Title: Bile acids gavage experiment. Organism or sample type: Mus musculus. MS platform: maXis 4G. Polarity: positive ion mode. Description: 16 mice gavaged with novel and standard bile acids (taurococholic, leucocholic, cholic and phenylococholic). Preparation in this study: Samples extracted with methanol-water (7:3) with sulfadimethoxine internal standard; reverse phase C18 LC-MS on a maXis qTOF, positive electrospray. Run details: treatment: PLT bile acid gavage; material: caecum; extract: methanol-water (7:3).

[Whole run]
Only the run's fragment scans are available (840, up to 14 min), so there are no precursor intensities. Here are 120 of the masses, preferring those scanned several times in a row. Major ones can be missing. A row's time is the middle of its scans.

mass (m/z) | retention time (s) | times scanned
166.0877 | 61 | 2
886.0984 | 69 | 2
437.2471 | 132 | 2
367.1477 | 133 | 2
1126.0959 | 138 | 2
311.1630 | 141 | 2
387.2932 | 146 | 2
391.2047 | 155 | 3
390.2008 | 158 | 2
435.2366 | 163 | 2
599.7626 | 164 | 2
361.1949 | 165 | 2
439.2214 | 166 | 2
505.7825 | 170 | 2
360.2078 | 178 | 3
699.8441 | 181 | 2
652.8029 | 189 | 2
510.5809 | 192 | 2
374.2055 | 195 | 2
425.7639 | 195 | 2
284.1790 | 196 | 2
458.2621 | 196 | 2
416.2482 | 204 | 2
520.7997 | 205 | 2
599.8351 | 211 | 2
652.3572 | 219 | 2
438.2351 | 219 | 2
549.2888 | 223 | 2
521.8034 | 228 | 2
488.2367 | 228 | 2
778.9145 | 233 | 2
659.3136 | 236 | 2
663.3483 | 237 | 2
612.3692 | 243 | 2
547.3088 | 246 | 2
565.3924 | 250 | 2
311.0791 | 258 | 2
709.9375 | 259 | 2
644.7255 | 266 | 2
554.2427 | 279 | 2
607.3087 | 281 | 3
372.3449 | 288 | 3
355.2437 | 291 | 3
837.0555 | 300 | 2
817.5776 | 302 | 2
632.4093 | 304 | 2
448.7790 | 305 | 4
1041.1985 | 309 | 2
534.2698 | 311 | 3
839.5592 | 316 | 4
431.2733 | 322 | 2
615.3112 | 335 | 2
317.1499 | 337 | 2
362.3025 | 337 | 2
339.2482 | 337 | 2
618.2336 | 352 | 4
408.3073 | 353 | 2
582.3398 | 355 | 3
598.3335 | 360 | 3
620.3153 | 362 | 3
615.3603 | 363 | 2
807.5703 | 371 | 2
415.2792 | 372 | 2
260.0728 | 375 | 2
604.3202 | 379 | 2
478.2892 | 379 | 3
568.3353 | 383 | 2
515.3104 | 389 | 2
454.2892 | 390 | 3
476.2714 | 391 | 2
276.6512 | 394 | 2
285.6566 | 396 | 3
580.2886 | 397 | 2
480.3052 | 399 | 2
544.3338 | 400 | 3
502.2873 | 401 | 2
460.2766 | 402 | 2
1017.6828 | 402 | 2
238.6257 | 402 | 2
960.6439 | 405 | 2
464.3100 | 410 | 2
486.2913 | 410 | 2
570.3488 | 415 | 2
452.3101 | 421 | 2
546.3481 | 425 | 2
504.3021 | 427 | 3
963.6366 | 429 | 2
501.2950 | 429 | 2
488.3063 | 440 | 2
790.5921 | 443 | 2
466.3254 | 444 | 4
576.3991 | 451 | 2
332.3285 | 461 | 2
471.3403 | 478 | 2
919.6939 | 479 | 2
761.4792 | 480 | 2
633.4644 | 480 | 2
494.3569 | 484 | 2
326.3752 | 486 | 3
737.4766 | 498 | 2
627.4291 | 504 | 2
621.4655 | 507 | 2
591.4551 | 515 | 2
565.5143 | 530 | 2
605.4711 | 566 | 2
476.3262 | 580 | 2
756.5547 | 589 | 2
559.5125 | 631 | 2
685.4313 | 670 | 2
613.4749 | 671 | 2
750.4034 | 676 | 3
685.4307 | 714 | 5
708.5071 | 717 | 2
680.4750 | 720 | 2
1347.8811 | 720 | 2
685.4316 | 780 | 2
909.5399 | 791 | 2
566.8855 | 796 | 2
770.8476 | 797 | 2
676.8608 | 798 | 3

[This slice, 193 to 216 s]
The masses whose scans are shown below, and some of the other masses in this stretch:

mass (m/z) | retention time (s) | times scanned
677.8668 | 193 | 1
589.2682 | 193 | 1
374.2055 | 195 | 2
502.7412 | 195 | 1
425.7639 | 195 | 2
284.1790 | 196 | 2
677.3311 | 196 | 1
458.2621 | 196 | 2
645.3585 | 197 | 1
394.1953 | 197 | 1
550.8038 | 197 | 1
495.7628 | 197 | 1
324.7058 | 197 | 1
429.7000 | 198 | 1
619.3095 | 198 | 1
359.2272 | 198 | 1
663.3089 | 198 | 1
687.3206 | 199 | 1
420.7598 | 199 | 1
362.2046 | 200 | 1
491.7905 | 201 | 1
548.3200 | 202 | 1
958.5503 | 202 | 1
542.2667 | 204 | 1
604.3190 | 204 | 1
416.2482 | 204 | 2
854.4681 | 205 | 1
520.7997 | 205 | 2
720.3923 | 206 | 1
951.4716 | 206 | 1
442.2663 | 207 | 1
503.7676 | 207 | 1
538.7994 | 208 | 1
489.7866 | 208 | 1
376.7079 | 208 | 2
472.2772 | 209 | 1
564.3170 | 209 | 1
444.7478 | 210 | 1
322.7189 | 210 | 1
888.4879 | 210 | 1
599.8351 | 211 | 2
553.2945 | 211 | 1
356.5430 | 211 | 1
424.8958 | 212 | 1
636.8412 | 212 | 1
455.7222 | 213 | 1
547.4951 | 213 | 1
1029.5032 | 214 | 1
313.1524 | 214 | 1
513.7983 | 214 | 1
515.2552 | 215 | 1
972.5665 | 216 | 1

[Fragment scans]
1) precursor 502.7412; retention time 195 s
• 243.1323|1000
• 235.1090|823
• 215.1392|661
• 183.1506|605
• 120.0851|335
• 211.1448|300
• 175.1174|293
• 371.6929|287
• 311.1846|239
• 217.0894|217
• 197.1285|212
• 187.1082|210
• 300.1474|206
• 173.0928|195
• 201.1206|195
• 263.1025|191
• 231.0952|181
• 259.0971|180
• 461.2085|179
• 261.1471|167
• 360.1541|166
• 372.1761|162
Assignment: No confident formula. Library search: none.

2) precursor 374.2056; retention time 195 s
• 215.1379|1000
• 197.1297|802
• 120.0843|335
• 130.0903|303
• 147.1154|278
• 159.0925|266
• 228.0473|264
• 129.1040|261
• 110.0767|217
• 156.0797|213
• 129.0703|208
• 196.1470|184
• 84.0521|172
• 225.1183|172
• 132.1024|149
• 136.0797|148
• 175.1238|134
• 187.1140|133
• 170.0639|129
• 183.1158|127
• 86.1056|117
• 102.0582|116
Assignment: By mass alone: 159.0925 C10H11N2+, 132.1024 C6H14NO2+, 129.0703 C10H9+. No confident formula. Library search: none.

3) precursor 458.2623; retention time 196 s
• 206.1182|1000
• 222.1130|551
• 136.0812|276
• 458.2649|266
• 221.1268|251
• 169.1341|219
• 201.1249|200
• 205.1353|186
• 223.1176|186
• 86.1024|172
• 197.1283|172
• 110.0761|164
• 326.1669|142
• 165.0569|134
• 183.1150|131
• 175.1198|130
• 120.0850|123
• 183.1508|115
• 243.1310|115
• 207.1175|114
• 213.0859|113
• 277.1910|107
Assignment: Likely formula C25H35N3O5 ([M+H]+, ion C25H36N3O5+). Class: Phenols. A better scan would help confirm this.
Fragment ions: m/z 165.0569 C12H7N+•; m/z 169.1341 C9H17N2O+; m/z 197.1283 C10H17N2O2+; m/z 206.1182 C12H16NO2+; m/z 207.1175 C16H15+; m/z 222.1130 C12H16NO3+; m/z 277.1910 C16H25N2O2+; m/z 458.2649 precursor
Ranked candidates for C25H35N3O5 [M+H]+: 0.13 O=C(CCc1ccc(O)c(O)c1)NCCCCNCCCNC(=O)CCc1cccc(O)c1 (in silico); 0.03 O=C(CCc1ccc(O)c(O)c1)NCCCCNCCCNC(=O)CCc1ccc(O)cc1 (in silico); 0.84 not listed

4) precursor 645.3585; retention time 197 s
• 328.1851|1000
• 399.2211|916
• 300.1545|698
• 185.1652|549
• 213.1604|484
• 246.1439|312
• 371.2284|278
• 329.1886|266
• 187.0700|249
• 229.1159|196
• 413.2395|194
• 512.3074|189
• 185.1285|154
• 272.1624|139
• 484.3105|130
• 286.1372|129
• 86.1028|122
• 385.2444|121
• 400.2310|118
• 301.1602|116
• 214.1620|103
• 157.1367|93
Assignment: No confident formula. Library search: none.

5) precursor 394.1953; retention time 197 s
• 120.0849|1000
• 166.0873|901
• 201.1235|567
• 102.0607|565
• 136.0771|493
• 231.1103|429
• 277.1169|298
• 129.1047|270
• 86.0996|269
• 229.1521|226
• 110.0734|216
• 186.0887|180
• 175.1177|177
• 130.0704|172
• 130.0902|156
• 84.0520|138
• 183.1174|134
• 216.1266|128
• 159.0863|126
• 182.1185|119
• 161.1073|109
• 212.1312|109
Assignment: The ion is C19H28N3O6+.

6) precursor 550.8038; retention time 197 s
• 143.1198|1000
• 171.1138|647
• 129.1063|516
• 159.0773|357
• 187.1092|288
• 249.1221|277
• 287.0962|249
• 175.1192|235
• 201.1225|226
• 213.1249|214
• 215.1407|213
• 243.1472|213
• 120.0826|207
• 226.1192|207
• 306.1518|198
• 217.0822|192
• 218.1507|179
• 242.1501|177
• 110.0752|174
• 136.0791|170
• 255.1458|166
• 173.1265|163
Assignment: No confident formula. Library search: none.

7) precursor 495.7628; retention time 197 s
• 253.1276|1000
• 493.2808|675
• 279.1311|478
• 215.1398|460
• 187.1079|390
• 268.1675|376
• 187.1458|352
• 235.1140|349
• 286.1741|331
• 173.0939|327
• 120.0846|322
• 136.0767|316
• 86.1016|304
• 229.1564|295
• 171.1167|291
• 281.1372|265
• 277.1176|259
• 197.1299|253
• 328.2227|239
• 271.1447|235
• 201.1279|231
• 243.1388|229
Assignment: By mass alone: 171.1167 C13H15+. No confident formula. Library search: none.

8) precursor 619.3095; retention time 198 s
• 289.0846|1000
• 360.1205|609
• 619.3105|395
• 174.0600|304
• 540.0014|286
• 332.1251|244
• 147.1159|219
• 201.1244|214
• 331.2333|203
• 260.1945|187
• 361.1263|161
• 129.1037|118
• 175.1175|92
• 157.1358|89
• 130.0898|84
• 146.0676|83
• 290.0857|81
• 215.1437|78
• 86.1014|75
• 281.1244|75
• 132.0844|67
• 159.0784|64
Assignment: Likely formula C26H46N6O9S ([M+H]+, ion C26H47N6O9S+).
Fragment ions: m/z 132.0844 C6H14NS+; m/z 201.1244 C9H17N2O3+; m/z 215.1437 C15H19O+; m/z 619.3105 precursor

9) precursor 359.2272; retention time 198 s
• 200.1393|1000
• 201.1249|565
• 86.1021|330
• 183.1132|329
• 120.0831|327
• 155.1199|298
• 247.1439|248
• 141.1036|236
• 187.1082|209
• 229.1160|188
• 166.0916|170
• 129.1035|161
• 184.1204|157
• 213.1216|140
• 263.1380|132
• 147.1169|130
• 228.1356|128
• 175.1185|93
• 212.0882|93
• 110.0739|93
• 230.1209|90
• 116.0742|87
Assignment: By mass alone: 147.1169 C11H15+. No confident formula. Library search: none.

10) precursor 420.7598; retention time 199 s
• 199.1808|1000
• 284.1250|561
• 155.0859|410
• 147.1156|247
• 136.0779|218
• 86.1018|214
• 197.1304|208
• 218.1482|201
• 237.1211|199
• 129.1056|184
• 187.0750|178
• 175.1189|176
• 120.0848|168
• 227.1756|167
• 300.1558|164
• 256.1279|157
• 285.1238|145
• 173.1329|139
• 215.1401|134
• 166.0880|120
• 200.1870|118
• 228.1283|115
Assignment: By mass alone: 173.1329 C13H17+, 155.0859 C12H11+. No confident formula. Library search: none.

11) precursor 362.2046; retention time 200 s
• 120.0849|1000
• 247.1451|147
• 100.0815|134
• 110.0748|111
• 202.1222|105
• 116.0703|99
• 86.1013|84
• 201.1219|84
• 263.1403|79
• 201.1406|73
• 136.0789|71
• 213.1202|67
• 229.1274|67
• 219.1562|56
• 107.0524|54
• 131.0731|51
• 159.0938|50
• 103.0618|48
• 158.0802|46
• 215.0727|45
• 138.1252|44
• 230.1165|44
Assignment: Likely formula C19H27N3O4 ([M+H]+, ion C19H28N3O4+). Much of the strong signal is not assigned to this ion.

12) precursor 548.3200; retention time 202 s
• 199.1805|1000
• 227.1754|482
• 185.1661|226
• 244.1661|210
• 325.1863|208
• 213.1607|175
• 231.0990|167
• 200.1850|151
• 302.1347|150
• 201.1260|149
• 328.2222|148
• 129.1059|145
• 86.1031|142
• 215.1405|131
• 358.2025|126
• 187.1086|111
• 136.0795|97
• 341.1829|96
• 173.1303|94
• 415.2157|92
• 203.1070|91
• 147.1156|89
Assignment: Tentative composition C27H50NO8S+. The call may need more than this one scan. Much of the strong signal is not assigned to this ion.

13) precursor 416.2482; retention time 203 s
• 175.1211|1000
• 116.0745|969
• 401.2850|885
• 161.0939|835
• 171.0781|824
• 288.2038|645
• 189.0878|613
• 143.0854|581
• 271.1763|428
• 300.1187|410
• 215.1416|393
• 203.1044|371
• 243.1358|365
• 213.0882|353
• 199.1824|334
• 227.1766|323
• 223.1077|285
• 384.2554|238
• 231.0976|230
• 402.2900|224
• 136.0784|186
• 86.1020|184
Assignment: By mass alone: 143.0854 C11H11+. No confident formula. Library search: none.

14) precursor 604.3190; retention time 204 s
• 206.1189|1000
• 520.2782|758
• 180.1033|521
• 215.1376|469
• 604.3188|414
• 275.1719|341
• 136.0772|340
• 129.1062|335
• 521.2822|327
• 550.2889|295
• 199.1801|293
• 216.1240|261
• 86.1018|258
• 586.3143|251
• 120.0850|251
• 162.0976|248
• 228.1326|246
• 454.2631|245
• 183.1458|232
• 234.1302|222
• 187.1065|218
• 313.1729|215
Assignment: Mass differences fit H2O to 586.3143. No confident formula. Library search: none.

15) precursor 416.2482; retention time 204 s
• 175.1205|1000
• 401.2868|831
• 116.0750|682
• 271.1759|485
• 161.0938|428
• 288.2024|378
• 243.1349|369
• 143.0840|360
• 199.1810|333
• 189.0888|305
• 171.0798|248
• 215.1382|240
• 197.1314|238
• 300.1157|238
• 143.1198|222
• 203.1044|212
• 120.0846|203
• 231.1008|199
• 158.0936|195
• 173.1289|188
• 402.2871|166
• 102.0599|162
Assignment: By mass alone: 173.1289 C8H17N2O2+. No confident formula. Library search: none.

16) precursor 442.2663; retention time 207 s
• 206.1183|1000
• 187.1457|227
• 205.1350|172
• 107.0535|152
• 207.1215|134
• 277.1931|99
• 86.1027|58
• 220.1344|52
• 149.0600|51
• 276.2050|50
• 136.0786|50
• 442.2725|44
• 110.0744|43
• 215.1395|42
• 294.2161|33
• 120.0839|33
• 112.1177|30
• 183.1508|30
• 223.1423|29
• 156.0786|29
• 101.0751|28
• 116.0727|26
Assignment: Tentative composition C25H36N3O4+. A better scan would help confirm this.
Fragment ions: m/z 149.0600 C9H9O2+; m/z 206.1183 C12H16NO2+; m/z 215.1395 C10H19N2O3+; m/z 220.1344 C13H18NO2+; m/z 442.2725 precursor

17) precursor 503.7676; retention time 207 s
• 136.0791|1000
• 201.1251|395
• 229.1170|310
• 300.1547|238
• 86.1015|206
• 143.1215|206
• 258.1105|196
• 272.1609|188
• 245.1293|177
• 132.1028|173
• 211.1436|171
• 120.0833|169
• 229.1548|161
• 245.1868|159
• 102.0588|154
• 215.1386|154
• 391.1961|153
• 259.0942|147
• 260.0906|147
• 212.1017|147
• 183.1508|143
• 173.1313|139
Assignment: By mass alone: 132.1028 C6H14NO2+. No confident formula. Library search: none.

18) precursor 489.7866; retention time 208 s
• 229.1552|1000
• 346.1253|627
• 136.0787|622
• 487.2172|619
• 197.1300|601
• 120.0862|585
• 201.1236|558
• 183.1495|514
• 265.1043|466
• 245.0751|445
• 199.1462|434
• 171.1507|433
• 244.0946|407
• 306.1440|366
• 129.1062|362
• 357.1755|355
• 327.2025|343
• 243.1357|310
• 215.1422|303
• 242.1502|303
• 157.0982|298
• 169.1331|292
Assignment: No confident formula. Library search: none.

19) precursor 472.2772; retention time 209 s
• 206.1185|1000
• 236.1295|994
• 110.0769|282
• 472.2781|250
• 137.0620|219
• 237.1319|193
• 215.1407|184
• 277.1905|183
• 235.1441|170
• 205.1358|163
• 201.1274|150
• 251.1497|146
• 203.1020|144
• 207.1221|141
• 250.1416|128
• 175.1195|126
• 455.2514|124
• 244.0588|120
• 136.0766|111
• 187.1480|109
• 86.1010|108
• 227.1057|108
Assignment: Tentative composition C26H38N3O5+.
Fragment ions: m/z 136.0766 C8H10NO+; m/z 187.1480 C14H19+; m/z 201.1274 C14H17O+; m/z 203.1020 C8H15N2O4+; m/z 206.1185 C12H16NO2+; m/z 227.1057 C13H13N3O+•; m/z 235.1441 C13H19N2O2+; m/z 236.1295 C13H18NO3+; m/z 277.1905 C16H25N2O2+; m/z 472.2781 precursor

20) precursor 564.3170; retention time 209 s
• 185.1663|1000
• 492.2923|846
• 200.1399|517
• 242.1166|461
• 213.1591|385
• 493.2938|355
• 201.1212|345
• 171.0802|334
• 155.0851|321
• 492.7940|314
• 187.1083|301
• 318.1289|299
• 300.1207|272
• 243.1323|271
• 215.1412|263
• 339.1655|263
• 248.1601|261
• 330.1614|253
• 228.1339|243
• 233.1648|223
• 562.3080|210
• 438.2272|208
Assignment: By mass alone: 155.0851 C12H11+. No confident formula. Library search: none.

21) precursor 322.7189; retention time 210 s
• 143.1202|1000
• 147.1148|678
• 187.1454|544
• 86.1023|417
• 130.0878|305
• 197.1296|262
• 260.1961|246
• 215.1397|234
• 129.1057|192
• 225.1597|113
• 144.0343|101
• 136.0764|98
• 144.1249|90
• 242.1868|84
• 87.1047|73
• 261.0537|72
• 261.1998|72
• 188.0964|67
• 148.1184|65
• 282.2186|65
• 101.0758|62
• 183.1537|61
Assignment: No confident formula. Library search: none.

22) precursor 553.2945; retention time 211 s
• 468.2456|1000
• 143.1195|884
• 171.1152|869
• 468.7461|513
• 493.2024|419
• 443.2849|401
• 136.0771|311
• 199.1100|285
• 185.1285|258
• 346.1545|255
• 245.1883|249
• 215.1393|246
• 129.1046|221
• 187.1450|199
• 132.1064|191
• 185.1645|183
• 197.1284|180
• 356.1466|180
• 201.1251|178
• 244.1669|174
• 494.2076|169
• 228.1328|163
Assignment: No confident formula. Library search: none.

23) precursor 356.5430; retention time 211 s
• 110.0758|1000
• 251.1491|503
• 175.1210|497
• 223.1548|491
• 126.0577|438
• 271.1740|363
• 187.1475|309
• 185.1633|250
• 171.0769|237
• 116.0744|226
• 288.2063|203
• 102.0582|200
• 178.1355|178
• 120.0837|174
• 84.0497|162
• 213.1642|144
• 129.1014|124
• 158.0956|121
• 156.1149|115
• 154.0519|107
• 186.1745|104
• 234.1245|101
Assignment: No confident formula. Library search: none.

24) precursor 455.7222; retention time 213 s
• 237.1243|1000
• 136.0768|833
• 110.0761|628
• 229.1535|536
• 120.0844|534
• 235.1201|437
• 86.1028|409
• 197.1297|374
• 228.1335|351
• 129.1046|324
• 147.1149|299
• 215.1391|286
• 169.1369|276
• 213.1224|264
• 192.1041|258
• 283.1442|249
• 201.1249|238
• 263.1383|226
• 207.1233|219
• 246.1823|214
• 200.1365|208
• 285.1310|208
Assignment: No confident formula. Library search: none.

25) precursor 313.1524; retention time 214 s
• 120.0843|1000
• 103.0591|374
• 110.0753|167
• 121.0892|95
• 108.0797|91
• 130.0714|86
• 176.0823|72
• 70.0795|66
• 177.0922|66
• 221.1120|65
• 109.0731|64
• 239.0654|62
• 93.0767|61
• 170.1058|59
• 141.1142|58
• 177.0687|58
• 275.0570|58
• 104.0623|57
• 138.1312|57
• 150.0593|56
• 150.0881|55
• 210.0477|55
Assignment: Likely formula C18H20N2O3 ([M+H]+, ion C18H21N2O3+). Much of the strong signal is not assigned to this ion.

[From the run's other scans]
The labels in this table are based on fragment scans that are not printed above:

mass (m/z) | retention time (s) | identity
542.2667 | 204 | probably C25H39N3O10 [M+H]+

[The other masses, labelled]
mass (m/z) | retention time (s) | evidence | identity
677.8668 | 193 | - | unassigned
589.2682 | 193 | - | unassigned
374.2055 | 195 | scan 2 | unassigned
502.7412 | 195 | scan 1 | unassigned
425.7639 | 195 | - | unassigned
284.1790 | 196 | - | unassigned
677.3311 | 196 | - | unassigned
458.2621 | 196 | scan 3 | probably C25H35N3O5 [M+H]+
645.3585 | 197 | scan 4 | unassigned
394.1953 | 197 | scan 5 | probably C19H28N3O6+
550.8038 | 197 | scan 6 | unassigned
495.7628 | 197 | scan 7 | unassigned
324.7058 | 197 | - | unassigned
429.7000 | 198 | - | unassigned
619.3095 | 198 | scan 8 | probably C26H46N6O9S [M+H]+
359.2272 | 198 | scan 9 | unassigned
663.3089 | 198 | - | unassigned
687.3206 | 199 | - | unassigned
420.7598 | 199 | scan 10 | unassigned
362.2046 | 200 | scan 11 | probably C19H27N3O4 [M+H]+ (the spectrum may be mixed)
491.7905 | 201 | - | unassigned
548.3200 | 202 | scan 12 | tentatively C27H50NO8S+ (the spectrum may be mixed)
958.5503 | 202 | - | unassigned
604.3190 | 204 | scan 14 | unassigned
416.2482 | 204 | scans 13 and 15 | unassigned
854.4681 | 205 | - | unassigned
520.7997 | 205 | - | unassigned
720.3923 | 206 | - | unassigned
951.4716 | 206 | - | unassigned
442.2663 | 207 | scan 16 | tentatively C25H36N3O4+
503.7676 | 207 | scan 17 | unassigned
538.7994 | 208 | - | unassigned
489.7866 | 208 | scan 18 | unassigned
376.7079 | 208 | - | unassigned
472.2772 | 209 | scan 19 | tentatively C26H38N3O5+
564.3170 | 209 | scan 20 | unassigned
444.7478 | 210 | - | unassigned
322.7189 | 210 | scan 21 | unassigned
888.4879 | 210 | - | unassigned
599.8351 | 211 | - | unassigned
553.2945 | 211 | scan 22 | unassigned
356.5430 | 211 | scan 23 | unassigned
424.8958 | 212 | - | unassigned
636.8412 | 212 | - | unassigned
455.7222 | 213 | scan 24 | unassigned
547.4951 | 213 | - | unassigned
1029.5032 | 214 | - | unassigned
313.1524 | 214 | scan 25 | probably C18H20N2O3 [M+H]+ (the spectrum may be mixed)
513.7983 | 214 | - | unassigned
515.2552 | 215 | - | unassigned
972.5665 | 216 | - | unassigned